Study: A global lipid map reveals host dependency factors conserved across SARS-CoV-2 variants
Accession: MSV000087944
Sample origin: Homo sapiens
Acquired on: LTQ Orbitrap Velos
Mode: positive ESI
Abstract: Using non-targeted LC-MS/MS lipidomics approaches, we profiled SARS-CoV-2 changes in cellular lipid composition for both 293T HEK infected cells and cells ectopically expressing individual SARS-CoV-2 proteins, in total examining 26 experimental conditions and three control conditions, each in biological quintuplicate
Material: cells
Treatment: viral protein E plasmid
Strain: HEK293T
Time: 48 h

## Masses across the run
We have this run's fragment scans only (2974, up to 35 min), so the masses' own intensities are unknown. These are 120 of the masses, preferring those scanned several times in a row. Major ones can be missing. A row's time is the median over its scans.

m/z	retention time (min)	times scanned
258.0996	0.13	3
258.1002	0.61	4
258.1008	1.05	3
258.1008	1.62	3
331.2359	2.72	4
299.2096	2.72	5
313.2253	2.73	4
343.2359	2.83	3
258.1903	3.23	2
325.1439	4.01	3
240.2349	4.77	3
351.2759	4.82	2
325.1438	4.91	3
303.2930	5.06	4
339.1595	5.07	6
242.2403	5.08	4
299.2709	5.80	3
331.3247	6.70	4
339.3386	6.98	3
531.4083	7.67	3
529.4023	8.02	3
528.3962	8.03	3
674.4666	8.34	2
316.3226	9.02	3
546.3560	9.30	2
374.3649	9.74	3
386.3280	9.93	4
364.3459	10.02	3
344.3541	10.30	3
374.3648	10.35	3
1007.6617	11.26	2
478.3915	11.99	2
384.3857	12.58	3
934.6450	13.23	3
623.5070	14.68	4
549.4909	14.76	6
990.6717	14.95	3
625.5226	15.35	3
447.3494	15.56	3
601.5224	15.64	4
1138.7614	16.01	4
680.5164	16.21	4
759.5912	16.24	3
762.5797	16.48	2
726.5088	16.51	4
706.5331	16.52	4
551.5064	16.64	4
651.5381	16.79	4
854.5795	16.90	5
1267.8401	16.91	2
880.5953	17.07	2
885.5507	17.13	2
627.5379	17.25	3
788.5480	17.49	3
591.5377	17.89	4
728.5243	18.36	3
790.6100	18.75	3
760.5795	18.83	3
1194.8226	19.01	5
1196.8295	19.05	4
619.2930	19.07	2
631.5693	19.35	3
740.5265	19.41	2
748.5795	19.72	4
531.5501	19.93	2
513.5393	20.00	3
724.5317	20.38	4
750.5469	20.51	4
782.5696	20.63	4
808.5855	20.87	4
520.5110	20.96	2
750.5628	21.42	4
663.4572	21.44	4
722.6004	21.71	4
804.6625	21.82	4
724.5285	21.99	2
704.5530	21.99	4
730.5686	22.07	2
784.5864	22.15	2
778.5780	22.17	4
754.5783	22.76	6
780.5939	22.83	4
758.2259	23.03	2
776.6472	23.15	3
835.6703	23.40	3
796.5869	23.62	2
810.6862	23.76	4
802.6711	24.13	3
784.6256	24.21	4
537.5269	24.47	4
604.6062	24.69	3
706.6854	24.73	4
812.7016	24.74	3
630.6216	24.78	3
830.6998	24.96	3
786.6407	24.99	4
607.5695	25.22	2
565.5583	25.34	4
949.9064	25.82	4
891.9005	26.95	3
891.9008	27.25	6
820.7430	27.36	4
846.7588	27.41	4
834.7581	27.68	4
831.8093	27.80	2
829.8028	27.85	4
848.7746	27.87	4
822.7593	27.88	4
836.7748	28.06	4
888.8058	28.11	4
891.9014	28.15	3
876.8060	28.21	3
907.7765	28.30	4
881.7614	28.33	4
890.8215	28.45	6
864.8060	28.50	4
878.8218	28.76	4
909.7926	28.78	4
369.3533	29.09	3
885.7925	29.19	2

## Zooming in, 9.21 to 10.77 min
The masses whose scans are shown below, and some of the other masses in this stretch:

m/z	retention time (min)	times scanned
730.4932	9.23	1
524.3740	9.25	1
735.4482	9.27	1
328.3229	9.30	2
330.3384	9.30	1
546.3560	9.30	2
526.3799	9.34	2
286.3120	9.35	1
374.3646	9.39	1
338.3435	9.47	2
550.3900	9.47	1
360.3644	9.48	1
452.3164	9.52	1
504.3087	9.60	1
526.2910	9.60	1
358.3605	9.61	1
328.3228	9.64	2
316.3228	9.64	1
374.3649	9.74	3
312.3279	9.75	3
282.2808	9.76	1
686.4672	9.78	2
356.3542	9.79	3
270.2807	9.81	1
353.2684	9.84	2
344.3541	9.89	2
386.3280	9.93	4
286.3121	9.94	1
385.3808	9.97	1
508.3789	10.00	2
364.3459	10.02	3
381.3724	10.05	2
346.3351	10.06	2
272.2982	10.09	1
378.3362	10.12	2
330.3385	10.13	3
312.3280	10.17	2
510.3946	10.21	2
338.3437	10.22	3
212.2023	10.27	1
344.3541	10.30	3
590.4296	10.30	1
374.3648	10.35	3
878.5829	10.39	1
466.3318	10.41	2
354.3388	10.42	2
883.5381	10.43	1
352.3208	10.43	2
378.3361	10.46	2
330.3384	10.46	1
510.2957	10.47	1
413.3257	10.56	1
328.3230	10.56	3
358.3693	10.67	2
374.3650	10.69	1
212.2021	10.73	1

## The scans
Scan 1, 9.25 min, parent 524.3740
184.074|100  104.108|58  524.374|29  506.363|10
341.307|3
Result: [M+H]+ of LPC 18:0, C26H54NO7P (rule-based lipid annotation).
Peak formulas, by exact mass: 524.374 C26H55NO7P+ (precursor); 506.363 C26H53NO6P+ (loss of H2O); 184.074 C5H15NO4P+; 104.108 C5H14NO+

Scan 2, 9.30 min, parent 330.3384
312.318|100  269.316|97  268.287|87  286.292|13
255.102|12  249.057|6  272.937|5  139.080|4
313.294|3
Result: Composition C20H44NO2+; not identified further. This scan alone may not settle the call. Some main peaks are unassigned, so the spectrum may be mixed.

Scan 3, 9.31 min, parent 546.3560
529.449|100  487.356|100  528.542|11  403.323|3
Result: Comes out with scan 1, and the two masses fit one molecule, C26H54NO7P, as [M+H]+ there and [M+Na]+ here. The ion is then C26H54NNaO7P+.

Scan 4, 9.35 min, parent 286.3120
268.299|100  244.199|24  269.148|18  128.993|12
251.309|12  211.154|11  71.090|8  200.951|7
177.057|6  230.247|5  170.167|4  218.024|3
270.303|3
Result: Tentative composition C18H40NO+.

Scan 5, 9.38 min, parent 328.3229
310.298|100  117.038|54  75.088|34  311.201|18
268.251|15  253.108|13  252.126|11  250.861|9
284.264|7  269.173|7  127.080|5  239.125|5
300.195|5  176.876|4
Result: Tentative composition C20H42NO2+. Some main peaks are unassigned, so the spectrum may be mixed.

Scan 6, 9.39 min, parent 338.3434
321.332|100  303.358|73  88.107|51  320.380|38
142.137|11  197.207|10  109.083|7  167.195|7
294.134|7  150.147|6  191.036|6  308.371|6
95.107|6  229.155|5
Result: Tentative composition C22H44NO+. This scan alone may not settle the call. Some main peaks are unassigned, so the spectrum may be mixed.

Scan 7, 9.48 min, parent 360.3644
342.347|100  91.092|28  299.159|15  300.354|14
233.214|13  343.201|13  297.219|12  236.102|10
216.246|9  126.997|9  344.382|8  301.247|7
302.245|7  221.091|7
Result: Tentative composition C25H46N+. Some main peaks are unassigned, so the spectrum may be mixed.

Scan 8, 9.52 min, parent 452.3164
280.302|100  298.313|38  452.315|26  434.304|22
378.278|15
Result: Tentatively the lipid LPE O-17:1 (C22H46NO6P, [M+H]+).
Peak formulas, by exact mass: 452.315 C22H47NO6P+ (precursor); 434.304 C22H45NO5P+ (loss of H2O); 378.278 C19H41NO4P+ (loss of C3H6O2); 298.313 C19H40NO+ (loss of C3H7O5P); 280.302 C19H38N+ (loss of C3H9O6P)

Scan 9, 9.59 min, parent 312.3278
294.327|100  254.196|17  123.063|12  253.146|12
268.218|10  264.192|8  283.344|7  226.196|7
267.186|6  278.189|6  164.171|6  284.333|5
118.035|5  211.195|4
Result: Tentative composition C20H42NO+. This scan alone may not settle the call. Some main peaks are unassigned, so the spectrum may be mixed.

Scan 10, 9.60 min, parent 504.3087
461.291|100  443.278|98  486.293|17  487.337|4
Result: Likely the lipid LPE 18:0 (C23H48NO7P, [M+Na]+). This scan alone may not settle the call.

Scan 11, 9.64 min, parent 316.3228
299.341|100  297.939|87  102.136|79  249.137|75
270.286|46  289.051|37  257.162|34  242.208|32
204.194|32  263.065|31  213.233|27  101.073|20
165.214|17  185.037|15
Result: Tentative composition C19H42NO2+. Some main peaks are unassigned, so the spectrum may be mixed.

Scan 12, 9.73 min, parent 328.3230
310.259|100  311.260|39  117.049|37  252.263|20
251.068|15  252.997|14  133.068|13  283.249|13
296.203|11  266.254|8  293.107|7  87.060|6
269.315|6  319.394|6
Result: Tentative composition C20H42NO2+. Some main peaks are unassigned, so the spectrum may be mixed.

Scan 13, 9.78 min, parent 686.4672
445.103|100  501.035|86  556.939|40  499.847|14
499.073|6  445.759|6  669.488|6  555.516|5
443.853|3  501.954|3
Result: Tentative composition C40H64NO8+. This scan alone may not settle the call. Some main peaks are unassigned, so the spectrum may be mixed.

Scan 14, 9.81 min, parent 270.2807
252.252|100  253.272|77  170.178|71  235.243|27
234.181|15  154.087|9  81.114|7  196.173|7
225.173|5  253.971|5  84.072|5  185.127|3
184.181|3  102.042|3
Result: Tentative composition C17H36NO+. This scan alone may not settle the call. Some main peaks are unassigned, so the spectrum may be mixed.

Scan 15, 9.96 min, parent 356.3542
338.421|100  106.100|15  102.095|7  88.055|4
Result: Tentative composition C22H46NO2+. This scan alone may not settle the call. Some main peaks are unassigned, so the spectrum may be mixed.

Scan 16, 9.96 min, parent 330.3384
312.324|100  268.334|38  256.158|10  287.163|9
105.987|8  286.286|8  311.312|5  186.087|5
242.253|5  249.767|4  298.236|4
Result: Tentative composition C20H44NO2+.

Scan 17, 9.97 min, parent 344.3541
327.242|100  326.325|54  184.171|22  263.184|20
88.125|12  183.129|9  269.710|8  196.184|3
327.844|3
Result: Tentative composition C21H46NO2+. Some main peaks are unassigned, so the spectrum may be mixed.

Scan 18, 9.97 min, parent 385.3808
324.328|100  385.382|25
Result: Ion C23H49N2O2+, likely [M+H]+ of C23H48N2O2; structure open.
Peak formulas, by exact mass: 385.382 C23H49N2O2+ (precursor); 324.328 C21H42NO+ (loss of C2H7NO)
Ranked candidates for C23H48N2O2 [M+H]+: N,N-dimethyl-3-(octadecanoylamino)propan-1-amine oxide, CCCCCCCCCCCCCCCCCC(=O)NCCC[N+](C)(C)[O-], p=0.37; N-[2-(2-hydroxyethylamino)ethyl]nonadecanamide, CCCCCCCCCCCCCCCCCCC(=O)NCCNCCO, p=0.07; other, p=0.56

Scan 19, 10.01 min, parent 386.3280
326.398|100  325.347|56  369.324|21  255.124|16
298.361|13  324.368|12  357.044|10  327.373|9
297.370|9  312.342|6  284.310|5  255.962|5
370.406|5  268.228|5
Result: Tentative composition C22H44NO4+. Some main peaks are unassigned, so the spectrum may be mixed.

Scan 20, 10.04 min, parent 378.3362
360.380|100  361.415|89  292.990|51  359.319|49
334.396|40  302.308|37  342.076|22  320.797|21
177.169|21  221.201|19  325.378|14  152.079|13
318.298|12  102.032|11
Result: Composition C22H45NNaO2+; not identified further. This ion alone may not settle the call. Some main peaks are unassigned, so the spectrum may be mixed.

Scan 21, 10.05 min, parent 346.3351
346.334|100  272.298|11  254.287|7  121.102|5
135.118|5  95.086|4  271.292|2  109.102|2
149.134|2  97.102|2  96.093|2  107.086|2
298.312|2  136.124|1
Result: Small ions: 135.118 C10H15+, 121.102 C9H13+, 109.102 C8H13+, 107.086 C8H11+, 95.086 C7H11+.

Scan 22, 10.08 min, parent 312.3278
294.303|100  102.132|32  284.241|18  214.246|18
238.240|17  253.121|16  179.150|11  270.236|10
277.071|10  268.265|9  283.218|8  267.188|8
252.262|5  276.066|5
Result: Tentative composition C20H42NO+. This scan alone may not settle the call. Some main peaks are unassigned, so the spectrum may be mixed.

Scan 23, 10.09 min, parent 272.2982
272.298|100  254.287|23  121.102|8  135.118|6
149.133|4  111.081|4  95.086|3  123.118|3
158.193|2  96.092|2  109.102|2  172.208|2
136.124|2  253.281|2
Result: Precursor loses H2O to 254.287.

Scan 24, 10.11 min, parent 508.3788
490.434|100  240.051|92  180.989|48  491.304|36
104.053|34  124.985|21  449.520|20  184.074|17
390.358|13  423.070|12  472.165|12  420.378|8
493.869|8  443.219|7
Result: Tentative composition C26H55NO6P+. Some main peaks are unassigned, so the spectrum may be mixed.

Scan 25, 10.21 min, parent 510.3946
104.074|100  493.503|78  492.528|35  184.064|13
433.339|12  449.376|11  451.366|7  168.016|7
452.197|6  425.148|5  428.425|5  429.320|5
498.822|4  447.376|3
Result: Tentative composition C26H57NO6P+.

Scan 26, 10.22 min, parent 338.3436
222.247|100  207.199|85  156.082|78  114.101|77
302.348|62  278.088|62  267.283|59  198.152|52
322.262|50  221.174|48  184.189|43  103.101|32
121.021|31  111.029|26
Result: Tentative composition C22H44NO+. This scan alone may not settle the call. Some main peaks are unassigned, so the spectrum may be mixed.

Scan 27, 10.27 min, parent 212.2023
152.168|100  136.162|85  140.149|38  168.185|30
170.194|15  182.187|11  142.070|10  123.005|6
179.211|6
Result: Tentative composition C13H26NO+. This scan alone may not settle the call. Some main peaks are unassigned, so the spectrum may be mixed.

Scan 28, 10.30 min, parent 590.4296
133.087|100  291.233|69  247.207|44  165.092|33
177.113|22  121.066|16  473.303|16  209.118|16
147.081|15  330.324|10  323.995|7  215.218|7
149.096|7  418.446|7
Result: Tentatively CCCCCCCCCc1ccc(OCCOCCOCCOCCOCCOCCOCCOCCO)cc1 or a related isomer (C31H56O9, [M+NH4]+).
Peak formulas, by exact mass: 291.233 C19H31O2+; 247.207 C17H27O+; 209.118 C12H17O3+; 165.092 C10H13O2+; 149.096 C10H13O+; 147.081 C10H11O+; 121.066 C8H9O+
Ranked candidates for C31H56O9 [M+NH4]+: CCCCCCCCCc1ccc(OCCOCCOCCOCCOCCOCCOCCOCCO)cc1, p=0.33; CCC(C)CCC(CC)c1ccc(OCCOCCOCCOCCOCCOCCOCCOCCO)cc1, p=0.04; CCCCCCC(C)(C)c1ccc(OCCOCCOCCOCCOCCOCCOCCOCCO)cc1, p=0.04; CCCCC(CCCC)c1ccc(OCCOCCOCCOCCOCCOCCOCCOCCO)cc1, p=0.03; other, p=0.56

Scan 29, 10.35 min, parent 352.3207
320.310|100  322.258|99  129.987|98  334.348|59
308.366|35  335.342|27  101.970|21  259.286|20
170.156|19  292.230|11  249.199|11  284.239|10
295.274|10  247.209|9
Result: Composition C20H43NNaO2+; not identified further. This ion alone may not settle the call. Some main peaks are unassigned, so the spectrum may be mixed.

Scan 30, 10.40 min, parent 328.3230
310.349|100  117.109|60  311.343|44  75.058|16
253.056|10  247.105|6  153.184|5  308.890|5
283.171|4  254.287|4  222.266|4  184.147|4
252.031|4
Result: Tentative composition C20H42NO2+. Some main peaks are unassigned, so the spectrum may be mixed.

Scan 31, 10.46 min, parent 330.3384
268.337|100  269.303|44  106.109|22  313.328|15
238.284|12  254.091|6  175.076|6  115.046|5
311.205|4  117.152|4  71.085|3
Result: Tentative composition C20H44NO2+. Some main peaks are unassigned, so the spectrum may be mixed.

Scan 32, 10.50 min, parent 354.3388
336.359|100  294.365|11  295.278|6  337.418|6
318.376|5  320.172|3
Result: Tentative composition C22H44NO2+. This scan alone may not settle the call. Some main peaks are unassigned, so the spectrum may be mixed.

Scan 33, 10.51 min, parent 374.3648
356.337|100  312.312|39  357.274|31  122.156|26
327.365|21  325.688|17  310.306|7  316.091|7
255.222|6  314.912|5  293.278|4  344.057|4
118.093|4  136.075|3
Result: Tentative composition C22H48NO3+. Some main peaks are unassigned, so the spectrum may be mixed.

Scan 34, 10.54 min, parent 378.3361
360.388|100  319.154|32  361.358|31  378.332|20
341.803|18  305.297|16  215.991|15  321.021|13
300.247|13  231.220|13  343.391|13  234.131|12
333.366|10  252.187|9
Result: Tentative composition C22H45NNaO2+. This ion alone may not settle the call. Some main peaks are unassigned, so the spectrum may be mixed.

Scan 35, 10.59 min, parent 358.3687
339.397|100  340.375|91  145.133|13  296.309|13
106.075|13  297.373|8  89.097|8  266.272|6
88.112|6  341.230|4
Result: Tentative composition C22H48NO2+. This scan alone may not settle the call.

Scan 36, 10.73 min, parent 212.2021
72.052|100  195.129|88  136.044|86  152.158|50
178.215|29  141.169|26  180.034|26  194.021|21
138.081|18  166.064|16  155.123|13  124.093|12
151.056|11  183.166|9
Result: Tentative composition C13H26NO+. This scan alone may not settle the call. Some main peaks are unassigned, so the spectrum may be mixed.

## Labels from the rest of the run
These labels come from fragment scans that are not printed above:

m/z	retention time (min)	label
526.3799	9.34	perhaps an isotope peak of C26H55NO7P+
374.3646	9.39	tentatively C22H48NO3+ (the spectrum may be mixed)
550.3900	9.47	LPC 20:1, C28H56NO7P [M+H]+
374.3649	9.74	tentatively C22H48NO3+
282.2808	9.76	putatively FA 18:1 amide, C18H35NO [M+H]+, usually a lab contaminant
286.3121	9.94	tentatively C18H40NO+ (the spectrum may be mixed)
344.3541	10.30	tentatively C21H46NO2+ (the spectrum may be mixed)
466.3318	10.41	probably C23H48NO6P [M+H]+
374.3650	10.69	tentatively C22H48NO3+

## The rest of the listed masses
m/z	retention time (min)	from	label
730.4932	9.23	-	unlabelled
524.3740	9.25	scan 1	LPC 18:0, C26H54NO7P [M+H]+
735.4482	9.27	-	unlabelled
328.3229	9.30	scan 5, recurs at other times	tentatively C20H42NO2+ (the spectrum may be mixed) (perhaps background, or a peak's tail)
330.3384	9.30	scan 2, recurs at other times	probably C20H44NO2+ (the spectrum may be mixed) (perhaps background, or a peak's tail)
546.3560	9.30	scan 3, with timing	probably [M+Na]+ of the molecule that gives 524.3740 (LPC 18:0)
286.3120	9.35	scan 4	tentatively C18H40NO+
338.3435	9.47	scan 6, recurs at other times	tentatively C22H44NO+ (the spectrum may be mixed) (perhaps background, or a peak's tail)
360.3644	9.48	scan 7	tentatively C25H46N+ (the spectrum may be mixed)
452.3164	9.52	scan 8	tentatively LPE O-17:1, C22H46NO6P [M+H]+
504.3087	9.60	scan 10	likely LPE 18:0, C23H48NO7P [M+Na]+
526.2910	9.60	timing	probably [M+2Na-H]+ of the molecule that gives 504.3087 (likely LPE 18:0)
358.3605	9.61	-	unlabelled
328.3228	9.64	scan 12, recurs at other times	tentatively C20H42NO2+ (the spectrum may be mixed) (perhaps background, or a peak's tail)
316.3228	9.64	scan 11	tentatively C19H42NO2+ (the spectrum may be mixed)
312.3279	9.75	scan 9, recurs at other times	tentatively C20H42NO+ (the spectrum may be mixed) (perhaps background, or a peak's tail)
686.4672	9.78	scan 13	tentatively C40H64NO8+ (the spectrum may be mixed)
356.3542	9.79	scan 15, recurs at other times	tentatively C22H46NO2+ (the spectrum may be mixed) (perhaps background, or a peak's tail)
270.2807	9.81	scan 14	tentatively C17H36NO+ (the spectrum may be mixed)
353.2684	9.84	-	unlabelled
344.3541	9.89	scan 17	tentatively C21H46NO2+ (the spectrum may be mixed)
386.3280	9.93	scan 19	tentatively C22H44NO4+ (the spectrum may be mixed)
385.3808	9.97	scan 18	probably C23H48N2O2 [M+H]+
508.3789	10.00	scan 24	tentatively C26H55NO6P+ (the spectrum may be mixed)
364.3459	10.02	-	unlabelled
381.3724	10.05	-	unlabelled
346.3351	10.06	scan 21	unlabelled
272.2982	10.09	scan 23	unlabelled
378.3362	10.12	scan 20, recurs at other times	probably C22H45NNaO2+ (the spectrum may be mixed) (perhaps background, or a peak's tail)
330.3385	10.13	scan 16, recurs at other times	tentatively C20H44NO2+ (perhaps background, or a peak's tail)
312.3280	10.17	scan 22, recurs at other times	tentatively C20H42NO+ (the spectrum may be mixed) (perhaps background, or a peak's tail)
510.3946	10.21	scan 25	tentatively C26H57NO6P+
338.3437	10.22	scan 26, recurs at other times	tentatively C22H44NO+ (the spectrum may be mixed) (perhaps background, or a peak's tail)
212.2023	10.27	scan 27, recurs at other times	tentatively C13H26NO+ (the spectrum may be mixed) (perhaps background, or a peak's tail)
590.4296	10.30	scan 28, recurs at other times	tentatively CCCCCCCCCc1ccc(OCCOCCOCCOCCOCCOCCOCCOCCO)cc1 or an isomer, C31H56O9 [M+NH4]+, usually a lab contaminant (perhaps background, or a peak's tail)
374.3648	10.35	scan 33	tentatively C22H48NO3+ (the spectrum may be mixed)
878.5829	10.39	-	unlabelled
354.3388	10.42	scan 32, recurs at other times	tentatively C22H44NO2+ (the spectrum may be mixed) (perhaps background, or a peak's tail)
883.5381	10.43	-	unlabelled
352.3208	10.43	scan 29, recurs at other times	probably C20H43NNaO2+ (the spectrum may be mixed) (perhaps background, or a peak's tail)
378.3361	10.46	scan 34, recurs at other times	tentatively C22H45NNaO2+ (the spectrum may be mixed) (perhaps background, or a peak's tail)
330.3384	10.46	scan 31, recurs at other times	tentatively C20H44NO2+ (the spectrum may be mixed) (perhaps background, or a peak's tail)
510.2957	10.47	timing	probably [M+2Na-H]+ of the molecule that gives 466.3318 (C23H48NO6P)
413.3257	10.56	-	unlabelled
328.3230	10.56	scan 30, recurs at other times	tentatively C20H42NO2+ (the spectrum may be mixed) (perhaps background, or a peak's tail)
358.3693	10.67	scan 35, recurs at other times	tentatively C22H48NO2+ (perhaps background, or a peak's tail)
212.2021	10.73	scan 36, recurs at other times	tentatively C13H26NO+ (the spectrum may be mixed) (perhaps background, or a peak's tail)

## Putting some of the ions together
- At 9.25 min, 2 masses probably come from one molecule, LPC 18:0 (C26H54NO7P): 524.3740 [M+H]+ and 546.3560 [M+Na]+.
- At 9.60 min, 2 masses probably come from one molecule, likely LPE 18:0 (C23H48NO7P): 504.3087 [M+Na]+ and 526.2910 [M+2Na-H]+.
- At 10.41 min, 2 masses probably come from one molecule, C23H48NO6P: 466.3318 [M+H]+ and 510.2957 [M+2Na-H]+.